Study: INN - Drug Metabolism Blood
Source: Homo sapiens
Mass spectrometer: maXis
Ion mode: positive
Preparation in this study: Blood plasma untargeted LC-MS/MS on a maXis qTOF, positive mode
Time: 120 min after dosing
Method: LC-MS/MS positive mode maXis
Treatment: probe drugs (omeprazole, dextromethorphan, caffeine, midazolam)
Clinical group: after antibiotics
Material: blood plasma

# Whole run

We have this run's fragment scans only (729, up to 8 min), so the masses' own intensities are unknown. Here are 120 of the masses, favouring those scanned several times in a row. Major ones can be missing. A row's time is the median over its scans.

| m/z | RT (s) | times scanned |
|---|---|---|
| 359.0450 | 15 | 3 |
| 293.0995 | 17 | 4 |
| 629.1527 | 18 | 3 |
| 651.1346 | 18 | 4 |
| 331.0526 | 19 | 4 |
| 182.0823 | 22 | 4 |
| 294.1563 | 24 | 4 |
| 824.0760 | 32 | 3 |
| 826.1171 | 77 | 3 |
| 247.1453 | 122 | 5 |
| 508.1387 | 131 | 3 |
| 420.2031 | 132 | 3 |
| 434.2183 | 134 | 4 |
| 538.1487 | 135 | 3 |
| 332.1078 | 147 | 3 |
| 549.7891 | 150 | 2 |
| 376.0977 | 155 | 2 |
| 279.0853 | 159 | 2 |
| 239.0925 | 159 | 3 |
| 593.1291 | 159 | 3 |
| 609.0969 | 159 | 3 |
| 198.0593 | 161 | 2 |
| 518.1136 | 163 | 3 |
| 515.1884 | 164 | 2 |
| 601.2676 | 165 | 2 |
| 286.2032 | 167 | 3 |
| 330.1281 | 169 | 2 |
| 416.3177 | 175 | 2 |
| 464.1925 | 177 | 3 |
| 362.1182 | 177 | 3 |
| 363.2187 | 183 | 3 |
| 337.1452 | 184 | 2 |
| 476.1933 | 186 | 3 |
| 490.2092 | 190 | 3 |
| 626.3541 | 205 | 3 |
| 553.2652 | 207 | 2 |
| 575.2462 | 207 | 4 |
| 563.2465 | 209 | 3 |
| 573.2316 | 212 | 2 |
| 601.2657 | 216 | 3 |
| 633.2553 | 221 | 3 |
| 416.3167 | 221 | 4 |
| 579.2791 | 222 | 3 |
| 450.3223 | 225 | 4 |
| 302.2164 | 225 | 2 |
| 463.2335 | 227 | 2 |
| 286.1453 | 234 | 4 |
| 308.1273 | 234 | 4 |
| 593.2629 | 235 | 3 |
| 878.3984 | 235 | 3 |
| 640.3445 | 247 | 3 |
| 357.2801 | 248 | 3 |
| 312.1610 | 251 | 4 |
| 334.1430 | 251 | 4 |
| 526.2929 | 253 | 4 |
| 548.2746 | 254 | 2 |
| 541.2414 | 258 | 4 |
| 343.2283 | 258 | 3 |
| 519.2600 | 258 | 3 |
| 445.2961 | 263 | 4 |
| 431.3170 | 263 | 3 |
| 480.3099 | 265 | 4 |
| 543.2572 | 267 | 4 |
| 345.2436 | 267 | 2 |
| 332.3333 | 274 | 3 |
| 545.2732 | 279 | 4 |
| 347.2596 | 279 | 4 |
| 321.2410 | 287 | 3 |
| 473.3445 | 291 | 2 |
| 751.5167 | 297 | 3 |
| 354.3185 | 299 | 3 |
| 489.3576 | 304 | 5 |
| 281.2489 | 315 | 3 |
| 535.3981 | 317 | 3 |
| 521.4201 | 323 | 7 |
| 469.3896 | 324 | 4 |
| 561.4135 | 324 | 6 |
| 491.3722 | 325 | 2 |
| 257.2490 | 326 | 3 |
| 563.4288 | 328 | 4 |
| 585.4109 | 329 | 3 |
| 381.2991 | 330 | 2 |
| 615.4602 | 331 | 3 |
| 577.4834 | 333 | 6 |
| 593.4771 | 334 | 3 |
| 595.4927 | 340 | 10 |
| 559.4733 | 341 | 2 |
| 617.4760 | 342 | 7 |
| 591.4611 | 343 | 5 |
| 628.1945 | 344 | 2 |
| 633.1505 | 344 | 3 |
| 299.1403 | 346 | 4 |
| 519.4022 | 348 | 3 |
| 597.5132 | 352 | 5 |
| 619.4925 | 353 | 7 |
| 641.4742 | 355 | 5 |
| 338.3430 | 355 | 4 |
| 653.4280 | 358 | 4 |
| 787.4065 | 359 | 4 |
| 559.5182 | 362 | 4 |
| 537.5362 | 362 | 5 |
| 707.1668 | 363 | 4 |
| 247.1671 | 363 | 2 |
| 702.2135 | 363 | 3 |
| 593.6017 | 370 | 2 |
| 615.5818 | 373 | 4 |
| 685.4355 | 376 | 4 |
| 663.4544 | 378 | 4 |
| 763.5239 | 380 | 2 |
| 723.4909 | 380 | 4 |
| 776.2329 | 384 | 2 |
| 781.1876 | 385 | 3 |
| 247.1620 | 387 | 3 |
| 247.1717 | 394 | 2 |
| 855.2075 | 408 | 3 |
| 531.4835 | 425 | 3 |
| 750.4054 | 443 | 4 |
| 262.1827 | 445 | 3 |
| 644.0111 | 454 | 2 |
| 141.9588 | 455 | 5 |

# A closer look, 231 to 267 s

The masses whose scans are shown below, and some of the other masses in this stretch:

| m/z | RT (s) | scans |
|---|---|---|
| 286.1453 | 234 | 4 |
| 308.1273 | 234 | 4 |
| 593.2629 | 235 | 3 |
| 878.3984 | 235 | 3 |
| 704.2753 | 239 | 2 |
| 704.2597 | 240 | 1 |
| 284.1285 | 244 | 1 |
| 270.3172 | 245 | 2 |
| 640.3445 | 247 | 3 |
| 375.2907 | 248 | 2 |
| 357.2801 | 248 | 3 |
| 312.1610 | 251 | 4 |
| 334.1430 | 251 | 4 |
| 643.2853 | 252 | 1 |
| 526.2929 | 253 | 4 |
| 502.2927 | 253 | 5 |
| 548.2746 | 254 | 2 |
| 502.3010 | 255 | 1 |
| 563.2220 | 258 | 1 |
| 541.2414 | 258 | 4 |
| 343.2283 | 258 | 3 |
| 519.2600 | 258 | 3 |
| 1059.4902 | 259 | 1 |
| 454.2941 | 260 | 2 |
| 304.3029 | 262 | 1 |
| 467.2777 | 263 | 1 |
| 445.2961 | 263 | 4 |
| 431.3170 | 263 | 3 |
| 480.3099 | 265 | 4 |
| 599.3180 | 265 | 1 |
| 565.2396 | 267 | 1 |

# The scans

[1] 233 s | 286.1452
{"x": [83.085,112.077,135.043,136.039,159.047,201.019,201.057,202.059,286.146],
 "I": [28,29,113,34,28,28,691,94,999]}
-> The ion is C17H20NO3+. (p = 1.00). Class: Benzodioxoles.
Peaks:
286.146 precursor
201.057 C12H9O3+ loss of C5H11N
136.039 C7H6NO2+
135.043 C8H7O2+
112.077 C6H10NO+
83.085 C6H11+

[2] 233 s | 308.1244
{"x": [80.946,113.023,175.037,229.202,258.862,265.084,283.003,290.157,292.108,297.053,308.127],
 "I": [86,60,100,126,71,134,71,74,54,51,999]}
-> Best ion formula, uncertain: C17H19NNaO3+. This ion alone may not settle the call.

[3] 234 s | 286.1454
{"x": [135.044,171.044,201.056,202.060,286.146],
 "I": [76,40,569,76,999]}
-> Neutral formula C17H19NO3 ([M+H]+); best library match Piperine, SMILES O=C(C=CC=Cc1ccc2c(c1)OCO2)N1CCCCC1.
Peaks:
286.146 precursor
201.056 C12H9O3+ (*C(=O)C=CC=Cc1ccc2c(c1)OCO2)
171.044 C11H7O2+
135.044 C8H7O2+

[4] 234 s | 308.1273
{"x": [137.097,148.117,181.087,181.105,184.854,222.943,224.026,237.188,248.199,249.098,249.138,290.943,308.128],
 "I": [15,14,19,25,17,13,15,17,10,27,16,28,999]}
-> Appears at about the same time as scan 3, and together they fit one molecule, C17H19NO3, as [M+H]+ there and [M+Na]+ here. The ion is then C17H19NNaO3+.

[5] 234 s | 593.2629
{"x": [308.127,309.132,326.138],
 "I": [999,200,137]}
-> Elutes with scan 3, and the two masses fit one molecule, C17H19NO3, as [M+H]+ there and [2M+Na]+ here. The ion is then C34H38N2NaO6+.

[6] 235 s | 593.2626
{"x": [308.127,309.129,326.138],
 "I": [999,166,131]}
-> Comes out with scan 3, and the two masses fit one molecule, C17H19NO3, as [M+H]+ there and [2M+Na]+ here. That would make the ion C34H38N2NaO6+.

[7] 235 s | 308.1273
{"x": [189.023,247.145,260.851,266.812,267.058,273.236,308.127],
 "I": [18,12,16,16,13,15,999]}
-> Appears at about the same time as scan 3, and together they fit one molecule, C17H19NO3, as [M+H]+ there and [M+Na]+ here. That would make the ion C17H19NNaO3+.

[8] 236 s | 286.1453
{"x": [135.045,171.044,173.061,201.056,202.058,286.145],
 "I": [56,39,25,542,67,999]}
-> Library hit: Piperine; C17H19NO3; [M+H]+; O=C(C=CC=Cc1ccc2c(c1)OCO2)N1CCCCC1. Belongs to Alkaloids and derivatives.
Peaks:
286.145 precursor
201.056 C12H9O3+ (*C(=O)C=CC=Cc1ccc2c(c1)OCO2)
173.061 C11H9O2+ (*C=CC=Cc1ccc2c(c1)OCO2)
171.044 C11H7O2+
135.045 C8H7O2+

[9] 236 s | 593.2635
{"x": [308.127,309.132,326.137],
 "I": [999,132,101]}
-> Elutes with scan 3, and the two masses fit one molecule, C17H19NO3, as [M+H]+ there and [2M+Na]+ here. So this ion is probably C34H38N2NaO6+.

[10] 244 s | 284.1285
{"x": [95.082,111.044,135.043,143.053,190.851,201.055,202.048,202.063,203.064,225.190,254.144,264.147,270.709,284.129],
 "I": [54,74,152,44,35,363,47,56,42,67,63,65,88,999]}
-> Best ion formula, uncertain: C17H18NO3+. (p = 0.74).
Peaks:
284.129 precursor
201.055 C12H9O3+ loss of C5H9N
135.043 C8H7O2+
111.044 C6H7O2+

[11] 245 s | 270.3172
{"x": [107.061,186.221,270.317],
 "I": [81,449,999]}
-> The ion is C18H40N+. (p = 0.93). Class: Organonitrogen compounds. This scan alone may not settle the call.
Peaks:
270.317 precursor
186.221 C12H28N+ loss of C6H12

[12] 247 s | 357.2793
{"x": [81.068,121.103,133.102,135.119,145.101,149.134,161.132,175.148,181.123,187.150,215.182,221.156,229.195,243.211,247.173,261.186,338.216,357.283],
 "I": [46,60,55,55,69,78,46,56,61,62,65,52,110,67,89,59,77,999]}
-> The ion is C24H37O2+. (p = 1.00).
Peaks:
357.283 precursor
261.186 C17H25O2+ loss of C7H12
243.211 C18H27+
229.195 C17H25+
221.156 C14H21O2+
215.182 C16H23+
187.150 C14H19+
181.123 C11H17O2+
175.148 C13H19+
161.132 C12H17+
149.134 C11H17+
145.101 C11H13+
135.119 C10H15+
133.102 C10H13+
121.103 C9H13+

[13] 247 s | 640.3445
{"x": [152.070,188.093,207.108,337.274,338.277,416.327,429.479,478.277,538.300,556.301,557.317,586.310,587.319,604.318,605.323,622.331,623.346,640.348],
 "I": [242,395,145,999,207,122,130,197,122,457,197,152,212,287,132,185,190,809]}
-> Level 4: C33H43F2N7O4 | [M+H]+.
Peaks:
640.348 precursor
622.331 C33H42F2N7O3+ loss of H2O
586.310 C33H38F2N7O+ loss of 3 H2O

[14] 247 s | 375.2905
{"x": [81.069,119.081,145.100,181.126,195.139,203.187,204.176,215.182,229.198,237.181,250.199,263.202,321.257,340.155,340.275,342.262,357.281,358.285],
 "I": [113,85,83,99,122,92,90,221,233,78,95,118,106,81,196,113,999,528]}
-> The ion is C24H39O3+. (p = 0.98). Class: Steroids and steroid derivatives.
Peaks:
357.281 C24H37O2+ loss of H2O
321.257 C24H33+ loss of 3 H2O
263.202 C17H27O2+
229.198 C17H25+
195.139 C12H19O2+
81.069 C6H9+

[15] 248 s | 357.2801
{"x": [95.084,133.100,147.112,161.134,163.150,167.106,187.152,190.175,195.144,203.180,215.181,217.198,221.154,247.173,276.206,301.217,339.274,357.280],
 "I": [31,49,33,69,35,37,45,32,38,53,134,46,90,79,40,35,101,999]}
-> The ion is C24H37O2+.

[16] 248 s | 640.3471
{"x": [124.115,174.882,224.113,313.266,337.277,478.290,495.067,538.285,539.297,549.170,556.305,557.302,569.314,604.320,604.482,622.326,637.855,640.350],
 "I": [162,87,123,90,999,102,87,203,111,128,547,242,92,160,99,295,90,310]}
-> C38H46N3O6+; most likely C19H21NO3 as [2M+NH4]+. No structure assigned. This ion alone may not settle the call. (p = 0.72).
Peaks:
622.326 C38H44N3O5+ loss of H2O
604.320 C38H42N3O4+ loss of 2 H2O
557.302 C34H41N2O5+ loss of C4H5NO
556.305 C35H42NO5+ loss of C3H4N2O
478.290 C32H36N3O+
337.277 C21H37O3+
313.266 C21H33N2+
224.113 C8H18NO6+

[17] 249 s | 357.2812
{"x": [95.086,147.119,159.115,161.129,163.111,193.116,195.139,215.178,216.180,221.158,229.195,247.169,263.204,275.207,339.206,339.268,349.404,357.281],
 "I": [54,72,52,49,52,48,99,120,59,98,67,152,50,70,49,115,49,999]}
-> The ion is C24H37O2+.

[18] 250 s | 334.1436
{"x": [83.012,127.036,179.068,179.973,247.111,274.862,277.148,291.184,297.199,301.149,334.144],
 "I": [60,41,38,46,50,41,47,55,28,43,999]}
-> C19H21NNaO3+; most likely C19H21NO3 as [M+Na]+. No structure assigned. (p = 0.91). Class: Benzodioxoles. This ion alone may not settle the call.
Peaks:
334.144 precursor
179.068 C8H12NaO3+
127.036 C4H8NaO3+

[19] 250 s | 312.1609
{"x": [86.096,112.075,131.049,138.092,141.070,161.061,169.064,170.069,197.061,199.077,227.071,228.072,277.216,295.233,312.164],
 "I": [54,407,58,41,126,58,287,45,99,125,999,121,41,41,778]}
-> Appears at about the same time as scan 18, and together they fit one molecule, C19H21NO3, as [M+Na]+ there and [M+H]+ here. Likely Piperettine, O=C(C=CC=CC=Cc1ccc2c(c1)OCO2)N1CCCCC1 (C19H21NO3, [M+H]+). (p = 0.71). Class: Benzodioxoles.
Chance of each structure for C19H21NO3 [M+H]+:
Piperettine, O=C(C=CC=CC=Cc1ccc2c(c1)OCO2)N1CCCCC1 (0.71)
other (0.29)
Peaks:
312.164 precursor
227.071 C14H11O3+ (*C(=O)C=CC=CC=Cc1ccc2c(c1)OCO2)
199.077 C13H11O2+ (*C=CC=CC=Cc1ccc2c(c1)OCO2)
197.061 C13H9O2+
161.061 C10H9O2+
141.070 C11H9+
138.092 C8H12NO+ (*C=CC(=O)N1CCCCC1)
131.049 C9H7O+
112.075 C6H10NO+ (*C(=O)N1CCCCC1)
86.096 C5H12N+ (*N1CCCCC1)

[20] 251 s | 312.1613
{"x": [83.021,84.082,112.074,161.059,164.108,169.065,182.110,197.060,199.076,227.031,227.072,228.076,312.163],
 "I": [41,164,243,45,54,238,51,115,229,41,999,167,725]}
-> Elutes with scan 18, and together they fit one molecule, C19H21NO3, as [M+Na]+ there and [M+H]+ here. [M+H]+ of C19H21NO3; best candidate, uncertain: Piperettine, O=C(C=CC=CC=Cc1ccc2c(c1)OCO2)N1CCCCC1. (p = 0.69). Class: Benzodioxoles.
Chance of each structure for C19H21NO3 [M+H]+:
Piperettine, O=C(C=CC=CC=Cc1ccc2c(c1)OCO2)N1CCCCC1 (0.69)
other (0.31)
Peaks:
312.163 precursor
227.072 C14H11O3+ loss of C5H11N
199.076 C13H11O2+
197.060 C13H9O2+
169.065 C12H9O+
164.108 C10H14NO+
161.059 C10H9O2+
84.082 C5H10N+

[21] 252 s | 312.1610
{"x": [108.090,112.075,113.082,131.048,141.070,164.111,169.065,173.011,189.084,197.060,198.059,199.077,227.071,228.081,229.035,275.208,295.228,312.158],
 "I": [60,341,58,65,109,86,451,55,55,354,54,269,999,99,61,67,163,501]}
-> Elutes with scan 18, and the two masses fit one molecule, C19H21NO3, as [M+Na]+ there and [M+H]+ here. [M+H]+ of C19H21NO3; best candidate, uncertain: Piperettine, O=C(C=CC=CC=Cc1ccc2c(c1)OCO2)N1CCCCC1. (p = 0.68). Class: Benzodioxoles.
Chance of each structure for C19H21NO3 [M+H]+:
Piperettine, O=C(C=CC=CC=Cc1ccc2c(c1)OCO2)N1CCCCC1 (0.68)
other (0.32)
Peaks:
312.158 precursor
228.081 C17H10N+
227.071 C14H11O3+ loss of C5H11N
199.077 C13H11O2+
197.060 C13H9O2+
169.065 C12H9O+
141.070 C11H9+
112.075 C6H10NO+

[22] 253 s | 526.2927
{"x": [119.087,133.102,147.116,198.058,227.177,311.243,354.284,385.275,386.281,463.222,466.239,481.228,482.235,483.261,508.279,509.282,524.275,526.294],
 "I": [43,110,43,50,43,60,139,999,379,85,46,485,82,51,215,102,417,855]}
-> Lipid: LPE 22:6 (C27H44NO7P, [M+H]+).
Peaks:
526.294 precursor
482.235 C24H37NO7P+ loss of C3H8
466.239 C24H37NO6P+ loss of C3H8O
463.222 C25H36O6P+
386.281 C21H41NO3P+
385.275 C25H37O3+
354.284 C24H36NO+
147.116 C11H15+
133.102 C10H13+
119.087 C9H11+

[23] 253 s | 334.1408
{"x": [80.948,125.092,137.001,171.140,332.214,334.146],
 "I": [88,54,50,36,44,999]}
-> Comes out with scan 19, and the two masses fit one molecule, C19H21NO3, as [M+H]+ there and [M+Na]+ here. The ion is then C19H21NNaO3+.

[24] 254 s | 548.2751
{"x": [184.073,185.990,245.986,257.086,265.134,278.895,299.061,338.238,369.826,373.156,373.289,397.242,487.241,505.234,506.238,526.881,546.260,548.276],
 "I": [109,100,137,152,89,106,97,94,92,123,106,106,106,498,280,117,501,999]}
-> Appears at about the same time as scan 22, and the two masses fit one molecule, C27H44NO7P, as [M+H]+ there and [M+Na]+ here. That would make the ion C27H44NNaO7P+.

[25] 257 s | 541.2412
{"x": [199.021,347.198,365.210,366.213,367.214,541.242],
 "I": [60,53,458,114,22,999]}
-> C28H38NaO9+; most likely C28H38O9 as [M+Na]+. No structure assigned. (p = 0.95).
Peaks:
541.242 precursor
365.210 C22H30NaO3+
347.198 C22H28NaO2+
199.021 C6H8NaO6+

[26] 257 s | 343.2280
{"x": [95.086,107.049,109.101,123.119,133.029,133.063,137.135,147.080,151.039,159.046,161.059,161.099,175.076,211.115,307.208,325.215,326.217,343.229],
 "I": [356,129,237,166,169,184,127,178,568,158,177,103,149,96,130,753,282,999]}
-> The ion is C22H31O3+. (p = 1.00).
Peaks:
343.229 precursor
325.215 C22H29O2+ loss of H2O
307.208 C22H27O+ loss of 2 H2O
175.076 C11H11O2+
161.059 C10H9O2+
159.046 C10H7O2+
151.039 C8H7O3+
147.080 C10H11O+
133.029 C8H5O2+
123.119 C9H15+
109.101 C8H13+
107.049 C7H7O+
95.086 C7H11+

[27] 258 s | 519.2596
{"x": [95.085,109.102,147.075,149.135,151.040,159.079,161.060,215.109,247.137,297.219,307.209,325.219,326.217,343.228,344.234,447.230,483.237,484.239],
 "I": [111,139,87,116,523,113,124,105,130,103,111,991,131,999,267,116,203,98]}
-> Comes out with scan 25, and the two masses fit one molecule, C28H38O9, as [M+Na]+ there and [M+H]+ here. The ion is then C28H39O9+.
Peaks:
483.237 C28H35O7+ loss of 2 H2O
343.228 C22H31O3+
325.219 C22H29O2+
307.209 C22H27O+
215.109 C14H15O2+
161.060 C10H9O2+
151.040 C8H7O3+
109.102 C8H13+
95.085 C7H11+

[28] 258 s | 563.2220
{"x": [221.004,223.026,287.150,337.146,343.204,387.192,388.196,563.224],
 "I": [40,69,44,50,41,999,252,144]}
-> Elutes with scan 25, and together they fit one molecule, C28H38O9, as [M+Na]+ there and [M+2Na-H]+ here. From this scan alone: Precursor loses C6H8O6 to 387.192. Ranked ion formulas (unconfirmed): C22H35N4O13+ 0.12. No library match.

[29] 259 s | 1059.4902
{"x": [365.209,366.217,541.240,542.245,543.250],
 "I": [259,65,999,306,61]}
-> Comes out with scan 25, and the two masses fit one molecule, C28H38O9, as [M+Na]+ there and [2M+Na]+ here. The ion is then C56H76NaO18+.

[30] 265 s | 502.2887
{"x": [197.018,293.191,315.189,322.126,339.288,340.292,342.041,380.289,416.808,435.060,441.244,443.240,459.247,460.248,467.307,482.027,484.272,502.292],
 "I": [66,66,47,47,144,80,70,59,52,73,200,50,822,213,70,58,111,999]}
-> C23H46NNaO7P+; most likely C23H46NO7P as [M+Na]+. No structure assigned. (p = 0.91). Class: Glycerophospholipids. This scan alone may not settle the call.
Peaks:
502.292 precursor
459.247 C21H41NaO7P+ loss of C2H5N
293.191 C14H30O4P+
197.018 C3H11NaO6P+

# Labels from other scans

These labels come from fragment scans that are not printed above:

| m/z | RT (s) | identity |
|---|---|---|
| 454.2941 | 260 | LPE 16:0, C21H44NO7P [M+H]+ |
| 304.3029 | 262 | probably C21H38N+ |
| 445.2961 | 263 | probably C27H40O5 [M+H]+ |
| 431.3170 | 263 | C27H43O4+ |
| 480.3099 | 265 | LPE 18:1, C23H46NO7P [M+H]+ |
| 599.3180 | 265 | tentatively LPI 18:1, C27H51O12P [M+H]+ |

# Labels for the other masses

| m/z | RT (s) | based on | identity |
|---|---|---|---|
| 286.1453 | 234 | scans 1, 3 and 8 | putatively Piperine, C17H19NO3 [M+H]+ |
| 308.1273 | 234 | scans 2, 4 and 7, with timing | probably [M+Na]+ of the molecule that gives 286.1453 (putatively Piperine) |
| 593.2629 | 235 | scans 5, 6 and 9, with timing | probably [2M+Na]+ of the molecule that gives 286.1453 (putatively Piperine) |
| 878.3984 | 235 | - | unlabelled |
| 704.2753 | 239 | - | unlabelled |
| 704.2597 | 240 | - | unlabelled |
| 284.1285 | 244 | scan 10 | tentatively C17H18NO3+ |
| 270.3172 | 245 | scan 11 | probably C18H40N+ |
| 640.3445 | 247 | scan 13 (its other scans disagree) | probably C33H43F2N7O4 [M+H]+ |
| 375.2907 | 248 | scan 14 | C24H39O3+ |
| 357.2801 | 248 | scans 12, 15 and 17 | C24H37O2+ |
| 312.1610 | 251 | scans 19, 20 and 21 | likely Piperettine, C19H21NO3 [M+H]+ |
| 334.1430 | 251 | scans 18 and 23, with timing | probably [M+Na]+ of the molecule that gives 312.1610 (likely Piperettine) |
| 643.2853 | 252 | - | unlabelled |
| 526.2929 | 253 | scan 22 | LPE 22:6, C27H44NO7P [M+H]+ |
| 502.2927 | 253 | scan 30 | probably C23H46NO7P [M+Na]+ |
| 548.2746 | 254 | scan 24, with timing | probably [M+Na]+ of the molecule that gives 526.2929 (LPE 22:6) |
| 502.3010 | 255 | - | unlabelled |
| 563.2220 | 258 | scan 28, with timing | probably [M+2Na-H]+ of the molecule that gives 519.2600 (C28H38O9) |
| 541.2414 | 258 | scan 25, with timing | probably [M+Na]+ of the molecule that gives 519.2600 (C28H38O9) |
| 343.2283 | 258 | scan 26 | C22H31O3+ |
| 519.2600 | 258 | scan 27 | probably C28H38O9 [M+H]+ |
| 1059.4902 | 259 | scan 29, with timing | probably [2M+Na]+ of the molecule that gives 519.2600 (C28H38O9) |
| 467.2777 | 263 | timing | probably [M+Na]+ of the molecule that gives 445.2961 (C27H40O5) |
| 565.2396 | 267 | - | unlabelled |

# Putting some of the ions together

- At 234 s, 3 masses probably come from one molecule, putatively Piperine (C17H19NO3): 286.1453 [M+H]+, 308.1273 [M+Na]+ and 593.2629 [2M+Na]+.
- At 251 s, 2 masses probably come from one molecule, likely Piperettine (C19H21NO3): 312.1610 [M+H]+ and 334.1430 [M+Na]+.
- At 253 s, 2 masses probably come from one molecule, LPE 22:6 (C27H44NO7P): 526.2929 [M+H]+ and 548.2746 [M+Na]+.
- At 258 s, 4 masses probably come from one molecule, C28H38O9: 519.2600 [M+H]+, 541.2414 [M+Na]+, 563.2220 [M+2Na-H]+ and 1059.4902 [2M+Na]+.
- At 263 s, 2 masses probably come from one molecule, C27H40O5: 445.2961 [M+H]+ and 467.2777 [M+Na]+.